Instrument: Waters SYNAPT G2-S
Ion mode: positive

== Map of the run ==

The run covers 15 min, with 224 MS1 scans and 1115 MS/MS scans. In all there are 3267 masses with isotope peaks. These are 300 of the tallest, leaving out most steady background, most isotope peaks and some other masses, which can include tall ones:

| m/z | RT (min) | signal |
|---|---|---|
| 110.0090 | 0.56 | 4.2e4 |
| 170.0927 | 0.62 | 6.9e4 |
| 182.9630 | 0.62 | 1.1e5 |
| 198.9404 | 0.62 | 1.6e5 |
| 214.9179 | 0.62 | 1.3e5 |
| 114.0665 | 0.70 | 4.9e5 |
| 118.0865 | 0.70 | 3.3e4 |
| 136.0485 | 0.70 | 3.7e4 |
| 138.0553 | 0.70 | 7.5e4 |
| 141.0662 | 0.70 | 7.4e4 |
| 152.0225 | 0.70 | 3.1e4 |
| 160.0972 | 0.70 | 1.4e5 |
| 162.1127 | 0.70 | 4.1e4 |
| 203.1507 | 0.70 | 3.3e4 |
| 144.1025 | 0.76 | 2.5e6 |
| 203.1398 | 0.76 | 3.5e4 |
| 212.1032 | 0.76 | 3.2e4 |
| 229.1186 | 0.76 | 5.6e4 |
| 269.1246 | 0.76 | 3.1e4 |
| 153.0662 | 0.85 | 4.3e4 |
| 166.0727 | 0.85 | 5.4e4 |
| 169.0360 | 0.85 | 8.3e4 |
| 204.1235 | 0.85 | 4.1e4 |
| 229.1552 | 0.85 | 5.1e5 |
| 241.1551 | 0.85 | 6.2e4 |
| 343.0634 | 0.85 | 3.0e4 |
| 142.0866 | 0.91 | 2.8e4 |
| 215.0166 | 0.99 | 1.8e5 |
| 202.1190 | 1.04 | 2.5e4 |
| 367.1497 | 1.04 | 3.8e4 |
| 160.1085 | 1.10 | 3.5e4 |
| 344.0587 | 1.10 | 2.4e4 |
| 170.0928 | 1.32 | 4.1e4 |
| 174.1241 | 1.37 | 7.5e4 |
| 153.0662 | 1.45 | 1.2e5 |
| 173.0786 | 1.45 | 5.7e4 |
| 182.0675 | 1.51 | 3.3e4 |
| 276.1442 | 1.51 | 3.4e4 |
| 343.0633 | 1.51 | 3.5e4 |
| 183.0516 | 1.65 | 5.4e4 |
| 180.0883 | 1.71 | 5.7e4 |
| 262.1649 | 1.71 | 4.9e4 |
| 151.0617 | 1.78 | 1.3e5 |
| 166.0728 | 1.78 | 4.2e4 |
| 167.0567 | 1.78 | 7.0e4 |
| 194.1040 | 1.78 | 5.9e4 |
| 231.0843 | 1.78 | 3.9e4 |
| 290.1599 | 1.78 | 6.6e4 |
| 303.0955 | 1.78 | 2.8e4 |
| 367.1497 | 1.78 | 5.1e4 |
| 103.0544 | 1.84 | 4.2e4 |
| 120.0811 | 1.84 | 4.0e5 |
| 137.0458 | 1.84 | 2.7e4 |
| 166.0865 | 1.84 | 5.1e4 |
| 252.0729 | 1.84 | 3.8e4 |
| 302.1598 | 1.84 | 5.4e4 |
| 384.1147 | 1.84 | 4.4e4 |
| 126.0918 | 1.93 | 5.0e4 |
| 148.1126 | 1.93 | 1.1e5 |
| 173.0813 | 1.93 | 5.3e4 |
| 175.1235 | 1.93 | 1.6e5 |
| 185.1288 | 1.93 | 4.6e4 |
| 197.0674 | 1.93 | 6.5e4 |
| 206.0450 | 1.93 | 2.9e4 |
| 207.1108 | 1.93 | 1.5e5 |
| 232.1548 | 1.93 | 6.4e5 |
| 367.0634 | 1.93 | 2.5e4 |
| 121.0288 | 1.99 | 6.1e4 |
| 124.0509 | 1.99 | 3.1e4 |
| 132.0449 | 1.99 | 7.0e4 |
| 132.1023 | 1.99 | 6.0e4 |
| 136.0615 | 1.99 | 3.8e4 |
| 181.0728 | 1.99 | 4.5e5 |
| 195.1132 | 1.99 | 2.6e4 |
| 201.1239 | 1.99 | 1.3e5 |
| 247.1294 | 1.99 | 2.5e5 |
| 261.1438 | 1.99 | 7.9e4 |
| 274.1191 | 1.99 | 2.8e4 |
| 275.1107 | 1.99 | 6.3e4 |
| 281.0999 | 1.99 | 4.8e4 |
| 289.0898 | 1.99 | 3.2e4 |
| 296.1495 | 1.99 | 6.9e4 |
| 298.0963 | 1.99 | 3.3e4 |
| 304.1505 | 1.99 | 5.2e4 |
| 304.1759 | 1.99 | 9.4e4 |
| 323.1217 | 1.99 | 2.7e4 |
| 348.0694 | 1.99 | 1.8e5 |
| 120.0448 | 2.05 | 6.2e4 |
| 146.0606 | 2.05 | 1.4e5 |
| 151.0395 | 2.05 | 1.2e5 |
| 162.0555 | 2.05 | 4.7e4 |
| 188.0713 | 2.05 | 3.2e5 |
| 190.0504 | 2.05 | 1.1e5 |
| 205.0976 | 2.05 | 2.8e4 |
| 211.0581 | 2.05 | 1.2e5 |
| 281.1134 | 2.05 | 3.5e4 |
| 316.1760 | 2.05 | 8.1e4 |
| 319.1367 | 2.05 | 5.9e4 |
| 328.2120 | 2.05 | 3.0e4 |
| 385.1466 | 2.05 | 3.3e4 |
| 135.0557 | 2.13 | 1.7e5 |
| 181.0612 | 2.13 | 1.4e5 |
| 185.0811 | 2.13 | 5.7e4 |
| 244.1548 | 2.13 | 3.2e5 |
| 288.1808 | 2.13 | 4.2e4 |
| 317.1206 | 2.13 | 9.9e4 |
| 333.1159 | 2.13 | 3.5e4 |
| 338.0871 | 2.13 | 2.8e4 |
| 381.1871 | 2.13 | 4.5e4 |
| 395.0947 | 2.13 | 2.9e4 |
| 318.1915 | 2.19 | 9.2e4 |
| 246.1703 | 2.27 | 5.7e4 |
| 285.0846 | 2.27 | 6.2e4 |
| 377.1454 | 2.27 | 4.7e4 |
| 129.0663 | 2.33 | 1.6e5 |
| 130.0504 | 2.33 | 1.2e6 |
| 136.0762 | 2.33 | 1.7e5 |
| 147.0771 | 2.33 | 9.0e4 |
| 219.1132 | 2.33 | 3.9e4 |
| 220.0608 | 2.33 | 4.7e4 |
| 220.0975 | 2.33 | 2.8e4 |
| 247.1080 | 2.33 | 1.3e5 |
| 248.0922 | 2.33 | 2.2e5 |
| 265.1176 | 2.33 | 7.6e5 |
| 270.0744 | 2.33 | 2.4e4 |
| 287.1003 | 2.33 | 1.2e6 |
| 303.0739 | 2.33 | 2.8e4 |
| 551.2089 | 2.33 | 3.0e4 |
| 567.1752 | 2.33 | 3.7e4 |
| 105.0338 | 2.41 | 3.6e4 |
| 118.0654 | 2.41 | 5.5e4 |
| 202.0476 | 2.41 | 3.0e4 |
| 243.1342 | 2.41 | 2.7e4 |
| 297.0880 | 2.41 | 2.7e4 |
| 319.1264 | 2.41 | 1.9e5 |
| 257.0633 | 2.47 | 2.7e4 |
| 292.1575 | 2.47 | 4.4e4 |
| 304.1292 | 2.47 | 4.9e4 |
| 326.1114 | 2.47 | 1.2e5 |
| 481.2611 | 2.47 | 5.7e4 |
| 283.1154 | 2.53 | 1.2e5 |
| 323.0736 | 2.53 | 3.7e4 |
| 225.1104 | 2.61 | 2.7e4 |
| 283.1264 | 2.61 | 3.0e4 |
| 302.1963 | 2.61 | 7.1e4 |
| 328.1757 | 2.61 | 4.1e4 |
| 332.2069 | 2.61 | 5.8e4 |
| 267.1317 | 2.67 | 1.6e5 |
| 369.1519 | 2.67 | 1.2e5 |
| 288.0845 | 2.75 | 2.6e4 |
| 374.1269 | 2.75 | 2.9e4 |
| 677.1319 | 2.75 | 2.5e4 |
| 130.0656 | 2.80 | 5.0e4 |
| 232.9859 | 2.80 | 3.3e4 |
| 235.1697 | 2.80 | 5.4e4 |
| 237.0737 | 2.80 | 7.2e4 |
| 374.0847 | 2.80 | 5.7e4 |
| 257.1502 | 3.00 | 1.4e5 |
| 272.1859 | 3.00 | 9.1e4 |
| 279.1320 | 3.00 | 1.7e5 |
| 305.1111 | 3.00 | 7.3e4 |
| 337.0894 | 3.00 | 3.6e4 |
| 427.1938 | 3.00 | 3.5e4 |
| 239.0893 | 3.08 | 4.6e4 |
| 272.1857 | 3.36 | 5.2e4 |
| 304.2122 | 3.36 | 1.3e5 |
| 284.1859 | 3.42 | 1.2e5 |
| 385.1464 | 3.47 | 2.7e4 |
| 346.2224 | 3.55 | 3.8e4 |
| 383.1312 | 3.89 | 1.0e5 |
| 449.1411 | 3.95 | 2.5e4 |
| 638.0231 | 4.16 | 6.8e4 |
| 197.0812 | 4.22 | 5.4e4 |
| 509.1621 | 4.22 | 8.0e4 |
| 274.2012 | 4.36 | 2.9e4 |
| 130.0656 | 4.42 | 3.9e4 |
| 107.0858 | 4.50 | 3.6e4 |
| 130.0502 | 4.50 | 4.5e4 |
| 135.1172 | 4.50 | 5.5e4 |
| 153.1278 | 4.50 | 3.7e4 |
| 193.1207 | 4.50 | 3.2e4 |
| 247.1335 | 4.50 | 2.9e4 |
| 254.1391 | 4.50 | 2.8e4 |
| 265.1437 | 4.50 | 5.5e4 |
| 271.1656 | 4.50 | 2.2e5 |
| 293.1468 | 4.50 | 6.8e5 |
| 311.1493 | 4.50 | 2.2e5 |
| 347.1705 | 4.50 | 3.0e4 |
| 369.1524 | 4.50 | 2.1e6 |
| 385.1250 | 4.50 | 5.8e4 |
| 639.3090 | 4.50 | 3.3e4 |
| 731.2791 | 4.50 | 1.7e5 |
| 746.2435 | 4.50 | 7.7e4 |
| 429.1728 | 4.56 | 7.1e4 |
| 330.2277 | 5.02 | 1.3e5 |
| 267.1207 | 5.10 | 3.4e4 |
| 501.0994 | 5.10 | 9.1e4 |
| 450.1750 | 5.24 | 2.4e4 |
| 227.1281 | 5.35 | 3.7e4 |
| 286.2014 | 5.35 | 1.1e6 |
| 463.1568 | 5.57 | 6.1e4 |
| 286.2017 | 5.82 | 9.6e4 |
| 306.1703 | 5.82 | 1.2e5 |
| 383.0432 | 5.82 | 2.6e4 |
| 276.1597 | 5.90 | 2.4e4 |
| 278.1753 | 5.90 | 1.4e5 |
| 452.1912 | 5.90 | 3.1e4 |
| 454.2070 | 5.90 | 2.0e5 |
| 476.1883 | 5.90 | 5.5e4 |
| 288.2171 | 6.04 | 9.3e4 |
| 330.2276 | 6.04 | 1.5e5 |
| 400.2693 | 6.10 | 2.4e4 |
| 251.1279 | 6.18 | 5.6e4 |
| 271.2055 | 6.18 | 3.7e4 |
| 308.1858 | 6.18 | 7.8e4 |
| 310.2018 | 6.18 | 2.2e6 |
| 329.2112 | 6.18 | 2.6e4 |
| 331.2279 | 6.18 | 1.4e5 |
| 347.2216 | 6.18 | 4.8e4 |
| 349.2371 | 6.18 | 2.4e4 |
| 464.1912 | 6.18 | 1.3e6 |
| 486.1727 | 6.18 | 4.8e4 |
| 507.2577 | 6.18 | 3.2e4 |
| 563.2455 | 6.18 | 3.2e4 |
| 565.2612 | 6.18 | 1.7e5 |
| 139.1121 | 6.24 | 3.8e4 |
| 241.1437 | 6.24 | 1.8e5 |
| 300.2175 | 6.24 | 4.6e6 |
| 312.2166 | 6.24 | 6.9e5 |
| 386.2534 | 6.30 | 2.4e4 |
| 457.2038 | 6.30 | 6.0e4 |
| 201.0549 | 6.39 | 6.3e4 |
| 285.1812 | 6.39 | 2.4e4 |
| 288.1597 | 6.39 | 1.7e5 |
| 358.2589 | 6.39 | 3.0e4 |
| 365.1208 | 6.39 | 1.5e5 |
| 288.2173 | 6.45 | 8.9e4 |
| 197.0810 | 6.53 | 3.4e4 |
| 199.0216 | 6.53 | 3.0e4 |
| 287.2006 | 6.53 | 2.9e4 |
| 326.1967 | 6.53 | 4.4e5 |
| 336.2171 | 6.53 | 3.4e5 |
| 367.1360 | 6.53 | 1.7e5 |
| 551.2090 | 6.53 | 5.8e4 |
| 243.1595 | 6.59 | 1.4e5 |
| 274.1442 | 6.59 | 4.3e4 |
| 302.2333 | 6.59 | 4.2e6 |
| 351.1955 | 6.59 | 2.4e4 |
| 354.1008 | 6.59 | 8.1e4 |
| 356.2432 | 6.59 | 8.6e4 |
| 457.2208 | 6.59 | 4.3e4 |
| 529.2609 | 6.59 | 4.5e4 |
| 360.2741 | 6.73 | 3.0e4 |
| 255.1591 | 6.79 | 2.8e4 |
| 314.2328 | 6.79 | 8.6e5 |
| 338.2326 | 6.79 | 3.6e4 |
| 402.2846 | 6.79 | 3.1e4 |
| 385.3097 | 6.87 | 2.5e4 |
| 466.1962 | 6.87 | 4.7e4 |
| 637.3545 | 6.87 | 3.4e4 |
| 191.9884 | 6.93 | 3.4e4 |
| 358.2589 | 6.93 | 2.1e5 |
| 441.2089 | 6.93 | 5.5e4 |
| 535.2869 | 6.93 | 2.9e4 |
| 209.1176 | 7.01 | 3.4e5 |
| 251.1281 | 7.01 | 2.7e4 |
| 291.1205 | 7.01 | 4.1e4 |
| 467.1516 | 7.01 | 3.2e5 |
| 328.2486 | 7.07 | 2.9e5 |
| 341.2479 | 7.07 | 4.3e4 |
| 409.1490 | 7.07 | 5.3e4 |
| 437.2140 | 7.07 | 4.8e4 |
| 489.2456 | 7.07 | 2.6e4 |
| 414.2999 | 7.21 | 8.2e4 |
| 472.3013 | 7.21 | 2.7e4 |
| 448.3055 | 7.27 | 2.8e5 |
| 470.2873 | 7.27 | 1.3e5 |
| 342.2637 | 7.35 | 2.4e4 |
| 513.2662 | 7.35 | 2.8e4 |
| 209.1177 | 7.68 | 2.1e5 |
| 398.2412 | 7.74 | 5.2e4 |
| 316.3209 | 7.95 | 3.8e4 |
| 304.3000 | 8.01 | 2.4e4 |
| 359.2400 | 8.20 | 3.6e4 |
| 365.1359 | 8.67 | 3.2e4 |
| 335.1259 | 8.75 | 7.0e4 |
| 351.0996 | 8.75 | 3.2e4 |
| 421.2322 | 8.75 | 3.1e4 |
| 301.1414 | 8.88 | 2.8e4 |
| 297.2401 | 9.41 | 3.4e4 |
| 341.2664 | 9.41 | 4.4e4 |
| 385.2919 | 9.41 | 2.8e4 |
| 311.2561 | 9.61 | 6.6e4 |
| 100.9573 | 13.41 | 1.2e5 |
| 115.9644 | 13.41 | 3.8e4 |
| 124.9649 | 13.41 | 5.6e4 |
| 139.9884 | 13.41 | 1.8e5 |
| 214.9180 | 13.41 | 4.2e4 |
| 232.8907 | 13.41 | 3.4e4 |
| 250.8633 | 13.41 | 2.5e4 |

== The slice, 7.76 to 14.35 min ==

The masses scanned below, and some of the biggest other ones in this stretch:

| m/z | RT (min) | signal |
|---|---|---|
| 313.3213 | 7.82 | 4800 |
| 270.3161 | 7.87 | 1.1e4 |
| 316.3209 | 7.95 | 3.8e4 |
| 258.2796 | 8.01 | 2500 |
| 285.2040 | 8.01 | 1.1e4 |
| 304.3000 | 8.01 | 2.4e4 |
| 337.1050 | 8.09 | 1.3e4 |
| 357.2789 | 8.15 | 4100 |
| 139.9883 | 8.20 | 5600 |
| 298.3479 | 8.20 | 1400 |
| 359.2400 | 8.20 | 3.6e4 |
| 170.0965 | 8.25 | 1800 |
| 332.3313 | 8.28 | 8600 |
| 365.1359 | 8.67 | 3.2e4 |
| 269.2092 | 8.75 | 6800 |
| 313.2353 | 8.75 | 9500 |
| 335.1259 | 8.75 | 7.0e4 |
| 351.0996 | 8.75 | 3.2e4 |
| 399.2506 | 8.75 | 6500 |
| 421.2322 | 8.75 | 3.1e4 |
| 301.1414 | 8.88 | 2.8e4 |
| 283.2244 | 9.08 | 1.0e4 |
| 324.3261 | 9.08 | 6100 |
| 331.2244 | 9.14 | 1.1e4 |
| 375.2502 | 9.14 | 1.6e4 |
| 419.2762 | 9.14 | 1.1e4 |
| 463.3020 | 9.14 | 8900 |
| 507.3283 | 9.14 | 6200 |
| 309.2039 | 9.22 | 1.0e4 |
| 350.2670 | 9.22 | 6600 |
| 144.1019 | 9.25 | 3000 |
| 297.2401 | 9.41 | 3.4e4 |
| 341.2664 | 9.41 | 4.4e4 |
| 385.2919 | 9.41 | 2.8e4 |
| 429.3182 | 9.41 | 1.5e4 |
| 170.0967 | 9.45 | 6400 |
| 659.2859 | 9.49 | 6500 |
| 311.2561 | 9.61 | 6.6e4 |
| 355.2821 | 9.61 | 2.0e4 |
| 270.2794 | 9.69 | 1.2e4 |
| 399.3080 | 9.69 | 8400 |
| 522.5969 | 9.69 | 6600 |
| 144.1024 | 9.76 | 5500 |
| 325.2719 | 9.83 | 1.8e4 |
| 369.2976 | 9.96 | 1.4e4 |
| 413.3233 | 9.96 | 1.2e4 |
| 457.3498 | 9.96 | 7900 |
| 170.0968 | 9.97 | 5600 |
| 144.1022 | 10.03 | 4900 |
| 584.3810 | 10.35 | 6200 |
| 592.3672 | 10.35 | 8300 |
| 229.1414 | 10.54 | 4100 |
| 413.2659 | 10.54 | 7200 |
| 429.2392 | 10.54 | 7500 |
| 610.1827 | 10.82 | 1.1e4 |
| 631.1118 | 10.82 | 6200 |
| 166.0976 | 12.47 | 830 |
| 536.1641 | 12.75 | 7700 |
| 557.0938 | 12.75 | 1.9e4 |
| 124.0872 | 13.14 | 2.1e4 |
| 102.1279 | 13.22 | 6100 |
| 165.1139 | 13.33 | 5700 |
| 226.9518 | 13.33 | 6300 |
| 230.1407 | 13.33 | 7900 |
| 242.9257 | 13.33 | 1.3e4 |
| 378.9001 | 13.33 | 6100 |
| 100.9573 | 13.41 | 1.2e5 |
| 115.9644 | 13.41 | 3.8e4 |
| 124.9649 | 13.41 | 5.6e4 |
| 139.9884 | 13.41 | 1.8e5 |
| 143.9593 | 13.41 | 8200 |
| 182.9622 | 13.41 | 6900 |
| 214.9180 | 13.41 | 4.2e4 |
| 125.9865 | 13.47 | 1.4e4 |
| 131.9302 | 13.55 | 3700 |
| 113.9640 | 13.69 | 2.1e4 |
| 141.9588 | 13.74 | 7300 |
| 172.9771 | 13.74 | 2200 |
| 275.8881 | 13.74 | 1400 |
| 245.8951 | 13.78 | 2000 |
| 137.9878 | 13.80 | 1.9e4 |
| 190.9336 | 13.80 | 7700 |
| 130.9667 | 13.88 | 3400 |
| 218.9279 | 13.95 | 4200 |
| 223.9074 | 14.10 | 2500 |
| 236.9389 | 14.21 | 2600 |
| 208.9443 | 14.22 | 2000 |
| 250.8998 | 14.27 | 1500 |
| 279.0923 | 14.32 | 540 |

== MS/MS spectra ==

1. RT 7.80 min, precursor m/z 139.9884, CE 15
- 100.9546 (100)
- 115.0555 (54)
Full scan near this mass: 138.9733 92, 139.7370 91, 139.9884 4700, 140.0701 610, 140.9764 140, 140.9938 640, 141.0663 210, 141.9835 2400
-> Reads as inorganic or metal-containing ion. A better scan would help confirm this.

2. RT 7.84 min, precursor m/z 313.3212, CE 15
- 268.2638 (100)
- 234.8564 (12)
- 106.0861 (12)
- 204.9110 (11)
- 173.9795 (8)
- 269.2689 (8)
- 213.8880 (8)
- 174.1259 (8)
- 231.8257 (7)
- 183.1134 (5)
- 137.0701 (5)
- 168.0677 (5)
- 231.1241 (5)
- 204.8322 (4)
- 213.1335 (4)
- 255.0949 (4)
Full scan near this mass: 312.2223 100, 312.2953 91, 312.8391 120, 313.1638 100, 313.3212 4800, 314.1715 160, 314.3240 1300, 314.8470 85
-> Neutral losses: C2H7N to 268.2638. Fragments with one fitting formula: 106.0861 C4H12NO2+. Candidate ion formulas, none certain: C19H41N2O+ 0.09.

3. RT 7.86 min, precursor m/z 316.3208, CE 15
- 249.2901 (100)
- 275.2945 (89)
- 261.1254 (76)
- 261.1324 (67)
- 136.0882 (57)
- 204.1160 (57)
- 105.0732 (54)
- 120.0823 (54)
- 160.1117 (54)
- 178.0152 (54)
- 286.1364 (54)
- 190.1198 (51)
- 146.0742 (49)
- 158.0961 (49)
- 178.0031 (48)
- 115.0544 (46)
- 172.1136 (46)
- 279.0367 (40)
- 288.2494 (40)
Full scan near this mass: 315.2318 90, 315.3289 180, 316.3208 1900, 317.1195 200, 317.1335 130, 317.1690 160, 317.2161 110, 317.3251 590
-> Best ion formula, uncertain: C19H42NO2+. A better scan would help confirm this. Much of the strong signal is not assigned to this ion.

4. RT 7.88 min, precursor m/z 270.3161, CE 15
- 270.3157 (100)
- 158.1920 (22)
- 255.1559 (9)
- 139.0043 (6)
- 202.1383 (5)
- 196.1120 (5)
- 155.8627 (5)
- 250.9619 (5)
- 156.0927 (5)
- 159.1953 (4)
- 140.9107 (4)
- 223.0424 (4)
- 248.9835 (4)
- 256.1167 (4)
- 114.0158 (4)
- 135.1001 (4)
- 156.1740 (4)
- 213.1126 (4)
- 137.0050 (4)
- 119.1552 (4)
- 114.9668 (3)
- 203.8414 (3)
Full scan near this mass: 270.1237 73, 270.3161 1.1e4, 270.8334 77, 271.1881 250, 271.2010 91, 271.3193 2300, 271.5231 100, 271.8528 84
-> Best ion formula, uncertain: C18H40N+.

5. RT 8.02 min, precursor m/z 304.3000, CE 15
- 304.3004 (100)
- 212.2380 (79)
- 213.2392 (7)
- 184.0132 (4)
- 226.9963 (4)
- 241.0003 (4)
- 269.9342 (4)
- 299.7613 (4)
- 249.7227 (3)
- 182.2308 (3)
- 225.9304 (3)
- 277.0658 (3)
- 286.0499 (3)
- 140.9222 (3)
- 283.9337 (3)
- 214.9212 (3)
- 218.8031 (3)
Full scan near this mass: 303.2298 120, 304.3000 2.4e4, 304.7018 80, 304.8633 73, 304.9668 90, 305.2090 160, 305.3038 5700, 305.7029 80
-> [M]+ of C21H38N; a weak lead is Benzododecinium, CCCCCCCCCCCC[N+](C)(C)Cc1ccccc1 or something close to it. Likely class: Benzene and substituted derivatives.
Peak formulas, by exact mass: 212.2380 C14H30N+ loss of C7H8; 304.3004 C21H38N+ precursor

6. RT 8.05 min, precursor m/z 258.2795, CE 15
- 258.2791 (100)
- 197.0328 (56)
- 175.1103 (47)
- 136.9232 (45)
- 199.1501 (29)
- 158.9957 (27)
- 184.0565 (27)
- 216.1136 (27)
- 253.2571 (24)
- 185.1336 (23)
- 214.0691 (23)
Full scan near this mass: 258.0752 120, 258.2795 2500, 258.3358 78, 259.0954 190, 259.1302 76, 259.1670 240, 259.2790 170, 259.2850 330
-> Best ion formula, uncertain: C16H36NO+. A better scan would help confirm this. Much of the strong signal is not assigned to this ion.

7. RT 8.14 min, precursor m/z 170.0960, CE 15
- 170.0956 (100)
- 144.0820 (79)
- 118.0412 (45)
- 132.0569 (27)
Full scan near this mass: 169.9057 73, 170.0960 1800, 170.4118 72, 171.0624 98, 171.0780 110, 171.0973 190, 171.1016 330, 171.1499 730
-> Best ion formula, uncertain: C12H12N+.
Peak formulas, by exact mass: 144.0820 C10H10N+ loss of C2H2; 170.0956 C12H12N+ precursor

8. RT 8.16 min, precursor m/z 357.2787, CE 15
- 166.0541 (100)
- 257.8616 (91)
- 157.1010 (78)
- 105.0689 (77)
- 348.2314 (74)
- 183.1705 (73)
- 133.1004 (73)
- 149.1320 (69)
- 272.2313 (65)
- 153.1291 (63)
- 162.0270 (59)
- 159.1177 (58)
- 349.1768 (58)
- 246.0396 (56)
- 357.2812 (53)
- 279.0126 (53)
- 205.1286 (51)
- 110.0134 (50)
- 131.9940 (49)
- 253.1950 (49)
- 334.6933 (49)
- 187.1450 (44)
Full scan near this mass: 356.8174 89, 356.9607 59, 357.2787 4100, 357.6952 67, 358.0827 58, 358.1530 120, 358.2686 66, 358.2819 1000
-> Best ion formula, uncertain: C24H37O2+. A better scan would help confirm this. Much of the strong signal is not assigned to this ion.

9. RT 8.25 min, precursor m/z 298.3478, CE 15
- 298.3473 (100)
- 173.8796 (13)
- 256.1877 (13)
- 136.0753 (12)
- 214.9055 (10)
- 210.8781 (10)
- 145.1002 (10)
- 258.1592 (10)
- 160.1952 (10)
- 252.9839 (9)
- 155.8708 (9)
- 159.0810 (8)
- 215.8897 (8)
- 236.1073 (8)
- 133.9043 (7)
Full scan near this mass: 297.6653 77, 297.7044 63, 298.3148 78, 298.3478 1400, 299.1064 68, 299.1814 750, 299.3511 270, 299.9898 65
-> Best ion formula, uncertain: C20H44N+. A better scan would help confirm this.

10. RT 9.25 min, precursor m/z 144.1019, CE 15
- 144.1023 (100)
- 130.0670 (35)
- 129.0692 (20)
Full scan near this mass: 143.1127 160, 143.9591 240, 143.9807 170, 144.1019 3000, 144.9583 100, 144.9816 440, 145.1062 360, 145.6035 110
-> Best ion formula, uncertain: C7H14NO2+. A better scan would help confirm this. The spectrum may be mixed.

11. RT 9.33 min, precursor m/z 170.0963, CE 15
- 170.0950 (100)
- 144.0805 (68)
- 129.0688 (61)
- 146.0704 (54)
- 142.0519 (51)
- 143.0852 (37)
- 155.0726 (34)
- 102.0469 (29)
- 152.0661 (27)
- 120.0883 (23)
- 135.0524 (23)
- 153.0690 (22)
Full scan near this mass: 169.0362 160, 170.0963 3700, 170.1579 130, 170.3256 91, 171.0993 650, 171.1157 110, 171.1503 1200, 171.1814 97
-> Best ion formula, uncertain: C12H12N+.
Peak formulas, by exact mass: 129.0688 C10H9+ loss of C2H3N; 143.0852 C11H11+ loss of HCN; 144.0805 C10H10N+ loss of C2H2; 153.0690 C12H9+ loss of NH3; 170.0950 C12H12N+ precursor

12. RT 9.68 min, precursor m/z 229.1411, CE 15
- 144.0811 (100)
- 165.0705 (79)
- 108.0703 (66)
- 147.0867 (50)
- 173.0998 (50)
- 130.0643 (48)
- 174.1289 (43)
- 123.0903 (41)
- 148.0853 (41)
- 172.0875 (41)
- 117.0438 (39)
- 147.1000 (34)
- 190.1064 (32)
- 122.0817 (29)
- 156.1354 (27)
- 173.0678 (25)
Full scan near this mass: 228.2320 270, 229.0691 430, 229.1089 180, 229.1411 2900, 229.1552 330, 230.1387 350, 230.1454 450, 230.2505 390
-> Fragments with one fitting formula: 122.0817 C4H12NO3+.

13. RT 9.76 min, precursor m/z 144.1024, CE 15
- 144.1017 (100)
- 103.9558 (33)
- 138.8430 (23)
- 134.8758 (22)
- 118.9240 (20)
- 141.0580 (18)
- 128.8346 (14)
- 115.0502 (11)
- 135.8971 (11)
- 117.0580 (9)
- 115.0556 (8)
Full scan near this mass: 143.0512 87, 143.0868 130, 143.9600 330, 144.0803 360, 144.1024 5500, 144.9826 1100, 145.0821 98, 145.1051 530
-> Best ion formula, uncertain: C7H14NO2+. A better scan would help confirm this. Much of the strong signal is not assigned to this ion.

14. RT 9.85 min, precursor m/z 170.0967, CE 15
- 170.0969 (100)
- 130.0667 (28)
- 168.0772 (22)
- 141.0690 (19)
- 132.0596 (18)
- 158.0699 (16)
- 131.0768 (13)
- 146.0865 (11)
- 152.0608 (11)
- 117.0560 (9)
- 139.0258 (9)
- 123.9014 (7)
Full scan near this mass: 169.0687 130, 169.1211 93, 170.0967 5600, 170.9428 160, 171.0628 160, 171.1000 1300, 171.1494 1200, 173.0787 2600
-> Best ion formula, uncertain: C12H12N+.

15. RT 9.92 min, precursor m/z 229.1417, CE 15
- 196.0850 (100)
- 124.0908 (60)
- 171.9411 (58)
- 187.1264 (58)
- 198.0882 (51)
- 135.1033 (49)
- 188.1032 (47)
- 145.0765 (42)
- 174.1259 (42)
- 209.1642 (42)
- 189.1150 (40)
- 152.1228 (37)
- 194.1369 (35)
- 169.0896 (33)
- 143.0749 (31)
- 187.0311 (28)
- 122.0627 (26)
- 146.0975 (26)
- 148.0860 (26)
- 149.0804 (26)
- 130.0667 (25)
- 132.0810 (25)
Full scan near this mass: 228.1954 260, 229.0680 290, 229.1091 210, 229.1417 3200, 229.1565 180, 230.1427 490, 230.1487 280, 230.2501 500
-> Fragments with one fitting formula: 146.0975 C10H12N+, 132.0810 C9H10N+.

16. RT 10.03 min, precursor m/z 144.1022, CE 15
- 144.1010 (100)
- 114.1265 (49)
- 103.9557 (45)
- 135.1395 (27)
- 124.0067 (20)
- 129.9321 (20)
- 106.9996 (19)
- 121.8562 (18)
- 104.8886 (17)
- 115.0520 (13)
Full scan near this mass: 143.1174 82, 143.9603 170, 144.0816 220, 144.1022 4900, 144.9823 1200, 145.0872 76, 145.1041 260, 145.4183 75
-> Best ion formula, uncertain: C7H14NO2+. Much of the strong signal is not assigned to this ion.

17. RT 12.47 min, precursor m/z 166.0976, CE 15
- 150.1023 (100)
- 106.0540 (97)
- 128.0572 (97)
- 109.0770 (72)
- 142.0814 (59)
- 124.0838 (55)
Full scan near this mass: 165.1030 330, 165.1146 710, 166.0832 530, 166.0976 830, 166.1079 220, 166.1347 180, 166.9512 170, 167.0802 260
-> Best ion formula, uncertain: C8H12N3O+. Another ion of the same compound would help confirm this. The spectrum may be mixed.

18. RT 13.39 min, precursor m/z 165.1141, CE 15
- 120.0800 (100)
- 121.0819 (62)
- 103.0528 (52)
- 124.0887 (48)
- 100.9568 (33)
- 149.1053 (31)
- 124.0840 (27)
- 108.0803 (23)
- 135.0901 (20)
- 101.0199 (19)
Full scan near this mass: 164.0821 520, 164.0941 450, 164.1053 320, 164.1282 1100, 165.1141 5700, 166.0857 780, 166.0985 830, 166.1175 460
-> The ion is C8H13N4+. A better scan would help confirm this. Much of the strong signal is not assigned to this ion.

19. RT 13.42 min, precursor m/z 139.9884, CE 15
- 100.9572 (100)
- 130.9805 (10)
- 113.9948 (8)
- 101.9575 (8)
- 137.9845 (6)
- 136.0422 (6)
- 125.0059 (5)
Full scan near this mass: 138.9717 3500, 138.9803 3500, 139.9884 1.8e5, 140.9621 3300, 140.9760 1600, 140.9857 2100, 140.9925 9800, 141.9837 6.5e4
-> Reads as inorganic or metal-containing ion. A better scan would help confirm this.

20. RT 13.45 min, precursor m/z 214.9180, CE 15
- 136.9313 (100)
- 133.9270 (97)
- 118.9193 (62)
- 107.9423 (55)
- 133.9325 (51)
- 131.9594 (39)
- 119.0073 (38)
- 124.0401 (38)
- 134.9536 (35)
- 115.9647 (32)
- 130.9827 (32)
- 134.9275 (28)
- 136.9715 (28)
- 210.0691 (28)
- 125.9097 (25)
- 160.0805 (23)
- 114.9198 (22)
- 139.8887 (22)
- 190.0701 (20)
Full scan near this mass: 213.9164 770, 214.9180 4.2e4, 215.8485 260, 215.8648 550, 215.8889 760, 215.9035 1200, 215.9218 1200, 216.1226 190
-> Reads as inorganic or metal-containing ion. A better scan would help confirm this.

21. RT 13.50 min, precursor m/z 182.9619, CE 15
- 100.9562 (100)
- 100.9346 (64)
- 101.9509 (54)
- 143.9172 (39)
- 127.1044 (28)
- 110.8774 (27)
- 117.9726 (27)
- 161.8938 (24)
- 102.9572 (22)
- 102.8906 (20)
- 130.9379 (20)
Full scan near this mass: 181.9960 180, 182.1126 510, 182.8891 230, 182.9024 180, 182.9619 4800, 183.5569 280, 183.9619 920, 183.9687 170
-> Reads as inorganic or metal-containing ion. A better scan would help confirm this.

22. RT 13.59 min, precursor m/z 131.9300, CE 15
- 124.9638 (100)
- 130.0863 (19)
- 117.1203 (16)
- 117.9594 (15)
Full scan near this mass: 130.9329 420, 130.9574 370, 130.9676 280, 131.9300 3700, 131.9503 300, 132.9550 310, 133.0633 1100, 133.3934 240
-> Reads as inorganic or metal-containing ion. A better scan would help confirm this.

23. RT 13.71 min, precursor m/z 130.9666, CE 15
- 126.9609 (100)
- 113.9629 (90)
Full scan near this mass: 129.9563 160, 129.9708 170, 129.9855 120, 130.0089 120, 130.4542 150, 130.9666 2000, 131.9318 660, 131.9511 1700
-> Reads as inorganic or metal-containing ion. A better scan would help confirm this. The spectrum may be mixed.

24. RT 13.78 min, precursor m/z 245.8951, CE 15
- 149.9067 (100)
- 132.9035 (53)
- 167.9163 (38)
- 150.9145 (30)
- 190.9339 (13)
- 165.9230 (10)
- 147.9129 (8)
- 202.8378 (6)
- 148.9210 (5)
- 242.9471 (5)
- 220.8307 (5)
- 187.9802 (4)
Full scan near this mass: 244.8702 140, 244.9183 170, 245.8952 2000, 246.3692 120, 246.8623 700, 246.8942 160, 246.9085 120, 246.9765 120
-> Reads as inorganic or metal-containing ion.

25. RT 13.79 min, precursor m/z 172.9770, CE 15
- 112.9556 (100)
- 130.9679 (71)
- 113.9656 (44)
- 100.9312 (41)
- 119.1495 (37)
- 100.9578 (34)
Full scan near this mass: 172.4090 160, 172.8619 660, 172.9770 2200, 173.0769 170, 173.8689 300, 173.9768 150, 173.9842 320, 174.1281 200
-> Reads as inorganic or metal-containing ion. The spectrum may be mixed.

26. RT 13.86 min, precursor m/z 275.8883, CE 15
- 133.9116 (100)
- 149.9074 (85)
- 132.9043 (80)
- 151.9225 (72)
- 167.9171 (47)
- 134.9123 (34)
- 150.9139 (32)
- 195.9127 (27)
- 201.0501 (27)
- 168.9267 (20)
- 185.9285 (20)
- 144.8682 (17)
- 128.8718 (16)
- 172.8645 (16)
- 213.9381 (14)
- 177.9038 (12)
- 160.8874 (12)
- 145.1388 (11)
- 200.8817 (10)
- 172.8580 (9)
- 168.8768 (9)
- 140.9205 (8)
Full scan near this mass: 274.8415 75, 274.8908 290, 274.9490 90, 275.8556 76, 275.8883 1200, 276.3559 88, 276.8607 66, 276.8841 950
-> Reads as inorganic or metal-containing ion.

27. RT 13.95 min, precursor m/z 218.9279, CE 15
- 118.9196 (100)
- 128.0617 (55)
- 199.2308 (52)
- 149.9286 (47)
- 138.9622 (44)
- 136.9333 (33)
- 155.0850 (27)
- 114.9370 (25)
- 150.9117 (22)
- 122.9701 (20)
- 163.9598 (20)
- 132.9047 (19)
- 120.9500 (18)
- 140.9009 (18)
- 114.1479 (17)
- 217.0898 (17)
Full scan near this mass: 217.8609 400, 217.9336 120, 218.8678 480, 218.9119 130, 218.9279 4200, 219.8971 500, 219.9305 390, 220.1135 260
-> Neutral losses: HPO3 to 138.9622, H3PO4 to 120.9500.

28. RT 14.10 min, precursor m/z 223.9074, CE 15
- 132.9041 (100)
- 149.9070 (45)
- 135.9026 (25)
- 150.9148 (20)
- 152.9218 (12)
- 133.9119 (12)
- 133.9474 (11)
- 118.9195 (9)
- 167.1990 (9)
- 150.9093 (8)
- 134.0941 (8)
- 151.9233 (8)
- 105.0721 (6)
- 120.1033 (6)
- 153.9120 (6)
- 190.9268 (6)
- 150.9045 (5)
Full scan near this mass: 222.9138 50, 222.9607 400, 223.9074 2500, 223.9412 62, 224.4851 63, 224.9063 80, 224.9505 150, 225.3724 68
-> Reads as inorganic or metal-containing ion. A better scan would help confirm this.

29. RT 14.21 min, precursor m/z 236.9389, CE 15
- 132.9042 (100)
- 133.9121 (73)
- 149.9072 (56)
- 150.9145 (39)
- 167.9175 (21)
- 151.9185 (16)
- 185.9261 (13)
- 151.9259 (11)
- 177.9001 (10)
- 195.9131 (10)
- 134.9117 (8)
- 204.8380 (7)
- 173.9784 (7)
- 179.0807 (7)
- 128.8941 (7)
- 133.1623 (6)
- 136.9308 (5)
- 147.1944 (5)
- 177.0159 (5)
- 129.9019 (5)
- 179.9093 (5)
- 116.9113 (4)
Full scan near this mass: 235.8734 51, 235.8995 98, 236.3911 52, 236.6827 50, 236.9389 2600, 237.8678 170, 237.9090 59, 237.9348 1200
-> Reads as inorganic or metal-containing ion.

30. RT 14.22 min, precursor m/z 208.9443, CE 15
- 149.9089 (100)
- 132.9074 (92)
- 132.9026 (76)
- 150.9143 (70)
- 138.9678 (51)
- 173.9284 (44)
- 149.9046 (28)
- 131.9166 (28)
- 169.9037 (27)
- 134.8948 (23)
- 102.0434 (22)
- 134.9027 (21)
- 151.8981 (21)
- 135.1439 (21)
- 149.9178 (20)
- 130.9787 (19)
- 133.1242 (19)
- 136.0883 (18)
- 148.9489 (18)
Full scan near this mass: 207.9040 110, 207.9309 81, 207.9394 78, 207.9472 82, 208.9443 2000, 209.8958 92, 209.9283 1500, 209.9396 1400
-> Reads as inorganic or metal-containing ion. A better scan would help confirm this.

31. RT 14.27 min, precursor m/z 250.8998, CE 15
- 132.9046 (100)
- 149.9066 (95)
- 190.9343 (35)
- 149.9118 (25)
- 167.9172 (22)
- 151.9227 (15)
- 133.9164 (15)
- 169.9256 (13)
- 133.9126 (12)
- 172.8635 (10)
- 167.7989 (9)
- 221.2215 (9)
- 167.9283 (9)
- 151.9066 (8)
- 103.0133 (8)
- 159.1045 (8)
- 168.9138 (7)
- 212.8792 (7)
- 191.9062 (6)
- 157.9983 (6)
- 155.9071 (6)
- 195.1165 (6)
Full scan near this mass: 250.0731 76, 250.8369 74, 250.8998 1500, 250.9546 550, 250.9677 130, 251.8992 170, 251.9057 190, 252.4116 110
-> Reads as inorganic or metal-containing ion. A better scan would help confirm this.

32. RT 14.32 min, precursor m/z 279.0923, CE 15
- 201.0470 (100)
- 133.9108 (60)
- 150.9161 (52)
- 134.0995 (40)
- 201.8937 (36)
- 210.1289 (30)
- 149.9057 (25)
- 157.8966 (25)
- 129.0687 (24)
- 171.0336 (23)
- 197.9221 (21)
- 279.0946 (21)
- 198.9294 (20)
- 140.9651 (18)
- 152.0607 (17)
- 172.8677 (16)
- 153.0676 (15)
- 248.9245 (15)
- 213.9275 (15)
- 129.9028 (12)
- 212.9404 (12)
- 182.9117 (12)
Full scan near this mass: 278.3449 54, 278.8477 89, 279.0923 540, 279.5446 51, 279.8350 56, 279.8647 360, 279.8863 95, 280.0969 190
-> Best ion formula, uncertain: C18H16OP+. A better scan would help confirm this. Much of the strong signal is not assigned to this ion. The spectrum may be mixed.

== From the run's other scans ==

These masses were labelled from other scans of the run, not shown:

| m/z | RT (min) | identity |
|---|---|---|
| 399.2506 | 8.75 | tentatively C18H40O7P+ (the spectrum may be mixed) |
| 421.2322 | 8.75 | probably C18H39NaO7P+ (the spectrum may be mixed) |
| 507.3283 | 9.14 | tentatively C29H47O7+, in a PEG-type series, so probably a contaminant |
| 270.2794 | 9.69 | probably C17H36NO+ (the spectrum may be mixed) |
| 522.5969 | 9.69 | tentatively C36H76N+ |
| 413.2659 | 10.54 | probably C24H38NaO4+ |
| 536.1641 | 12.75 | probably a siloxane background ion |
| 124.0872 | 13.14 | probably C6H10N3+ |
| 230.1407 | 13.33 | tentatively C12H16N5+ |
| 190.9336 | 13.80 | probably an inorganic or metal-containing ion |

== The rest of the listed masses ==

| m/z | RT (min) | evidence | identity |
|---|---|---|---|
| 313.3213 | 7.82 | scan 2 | unknown |
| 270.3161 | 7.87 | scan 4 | tentatively C18H40N+ |
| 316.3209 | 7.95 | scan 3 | tentatively C19H42NO2+ (the spectrum may be mixed) |
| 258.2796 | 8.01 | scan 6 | tentatively C16H36NO+ (the spectrum may be mixed) |
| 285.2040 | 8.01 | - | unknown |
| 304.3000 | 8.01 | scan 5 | tentatively Benzododecinium or an isomer, C21H38N [M]+, usually a lab contaminant |
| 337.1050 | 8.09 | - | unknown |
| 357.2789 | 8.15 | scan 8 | tentatively C24H37O2+ (the spectrum may be mixed) |
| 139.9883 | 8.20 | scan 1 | probably an inorganic or metal-containing ion |
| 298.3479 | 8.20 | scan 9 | tentatively C20H44N+ |
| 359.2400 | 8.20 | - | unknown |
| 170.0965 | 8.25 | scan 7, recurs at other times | tentatively C12H12N+ (perhaps background, or a peak's tail) |
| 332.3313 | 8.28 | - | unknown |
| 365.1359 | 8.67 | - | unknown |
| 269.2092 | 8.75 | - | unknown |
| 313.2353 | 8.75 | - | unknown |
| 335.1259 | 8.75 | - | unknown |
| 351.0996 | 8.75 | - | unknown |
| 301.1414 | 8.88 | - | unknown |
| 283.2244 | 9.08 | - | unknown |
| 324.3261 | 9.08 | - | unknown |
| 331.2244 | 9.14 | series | likely an ethoxylated polymer, one of a series 44.026 Da apart in neutral mass |
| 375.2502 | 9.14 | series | likely an ethoxylated polymer, one of a series 44.026 Da apart in neutral mass |
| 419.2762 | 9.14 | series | likely an ethoxylated polymer, one of a series 44.026 Da apart in neutral mass |
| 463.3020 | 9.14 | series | likely an ethoxylated polymer, one of a series 44.026 Da apart in neutral mass |
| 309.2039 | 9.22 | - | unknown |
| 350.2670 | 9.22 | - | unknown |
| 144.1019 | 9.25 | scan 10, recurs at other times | tentatively C7H14NO2+ (the spectrum may be mixed) (perhaps background, or a peak's tail) |
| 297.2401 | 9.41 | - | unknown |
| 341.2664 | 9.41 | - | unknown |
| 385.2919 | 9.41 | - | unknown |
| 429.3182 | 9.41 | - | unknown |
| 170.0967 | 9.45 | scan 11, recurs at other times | tentatively C12H12N+ (perhaps background, or a peak's tail) |
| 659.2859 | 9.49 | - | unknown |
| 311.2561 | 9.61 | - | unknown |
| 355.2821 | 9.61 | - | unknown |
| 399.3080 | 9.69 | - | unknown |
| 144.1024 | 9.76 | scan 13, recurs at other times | tentatively C7H14NO2+ (the spectrum may be mixed) (perhaps background, or a peak's tail) |
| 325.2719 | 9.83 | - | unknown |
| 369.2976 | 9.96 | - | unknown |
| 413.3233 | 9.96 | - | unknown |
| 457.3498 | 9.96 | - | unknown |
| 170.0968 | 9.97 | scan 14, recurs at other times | tentatively C12H12N+ (perhaps background, or a peak's tail) |
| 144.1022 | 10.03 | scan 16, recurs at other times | tentatively C7H14NO2+ (the spectrum may be mixed) (perhaps background, or a peak's tail) |
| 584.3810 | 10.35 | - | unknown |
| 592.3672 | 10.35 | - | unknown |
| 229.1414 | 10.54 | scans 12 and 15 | unknown |
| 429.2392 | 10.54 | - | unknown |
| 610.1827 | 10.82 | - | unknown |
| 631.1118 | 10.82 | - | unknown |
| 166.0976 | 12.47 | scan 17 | tentatively C8H12N3O+ (the spectrum may be mixed) |
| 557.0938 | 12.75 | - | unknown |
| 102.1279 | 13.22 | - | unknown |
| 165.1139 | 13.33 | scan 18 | probably C8H13N4+ (the spectrum may be mixed) |
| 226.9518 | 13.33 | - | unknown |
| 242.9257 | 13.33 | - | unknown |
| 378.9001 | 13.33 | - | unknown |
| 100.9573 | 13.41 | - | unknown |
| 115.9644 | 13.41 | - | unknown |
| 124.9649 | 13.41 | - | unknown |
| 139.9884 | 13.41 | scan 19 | probably an inorganic or metal-containing ion |
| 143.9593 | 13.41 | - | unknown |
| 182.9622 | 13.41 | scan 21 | probably an inorganic or metal-containing ion |
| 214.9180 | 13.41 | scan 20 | probably an inorganic or metal-containing ion |
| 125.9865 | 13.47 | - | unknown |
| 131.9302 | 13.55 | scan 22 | probably an inorganic or metal-containing ion |
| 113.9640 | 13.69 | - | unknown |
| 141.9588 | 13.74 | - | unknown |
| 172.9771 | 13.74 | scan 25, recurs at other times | probably an inorganic or metal-containing ion (perhaps background, or a peak's tail) |
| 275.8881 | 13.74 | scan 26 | probably an inorganic or metal-containing ion |
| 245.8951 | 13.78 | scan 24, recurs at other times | probably an inorganic or metal-containing ion (perhaps background, or a peak's tail) |
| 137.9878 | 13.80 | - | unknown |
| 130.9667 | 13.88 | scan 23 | probably an inorganic or metal-containing ion |
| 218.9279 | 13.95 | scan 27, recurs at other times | unknown (perhaps background, or a peak's tail) |
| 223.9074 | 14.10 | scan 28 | probably an inorganic or metal-containing ion |
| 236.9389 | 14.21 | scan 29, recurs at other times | probably an inorganic or metal-containing ion (perhaps background, or a peak's tail) |
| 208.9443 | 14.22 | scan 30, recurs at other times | probably an inorganic or metal-containing ion (perhaps background, or a peak's tail) |
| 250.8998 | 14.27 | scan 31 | probably an inorganic or metal-containing ion |
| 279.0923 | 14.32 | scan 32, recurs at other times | tentatively C18H16OP+ (the spectrum may be mixed) (perhaps background, or a peak's tail) |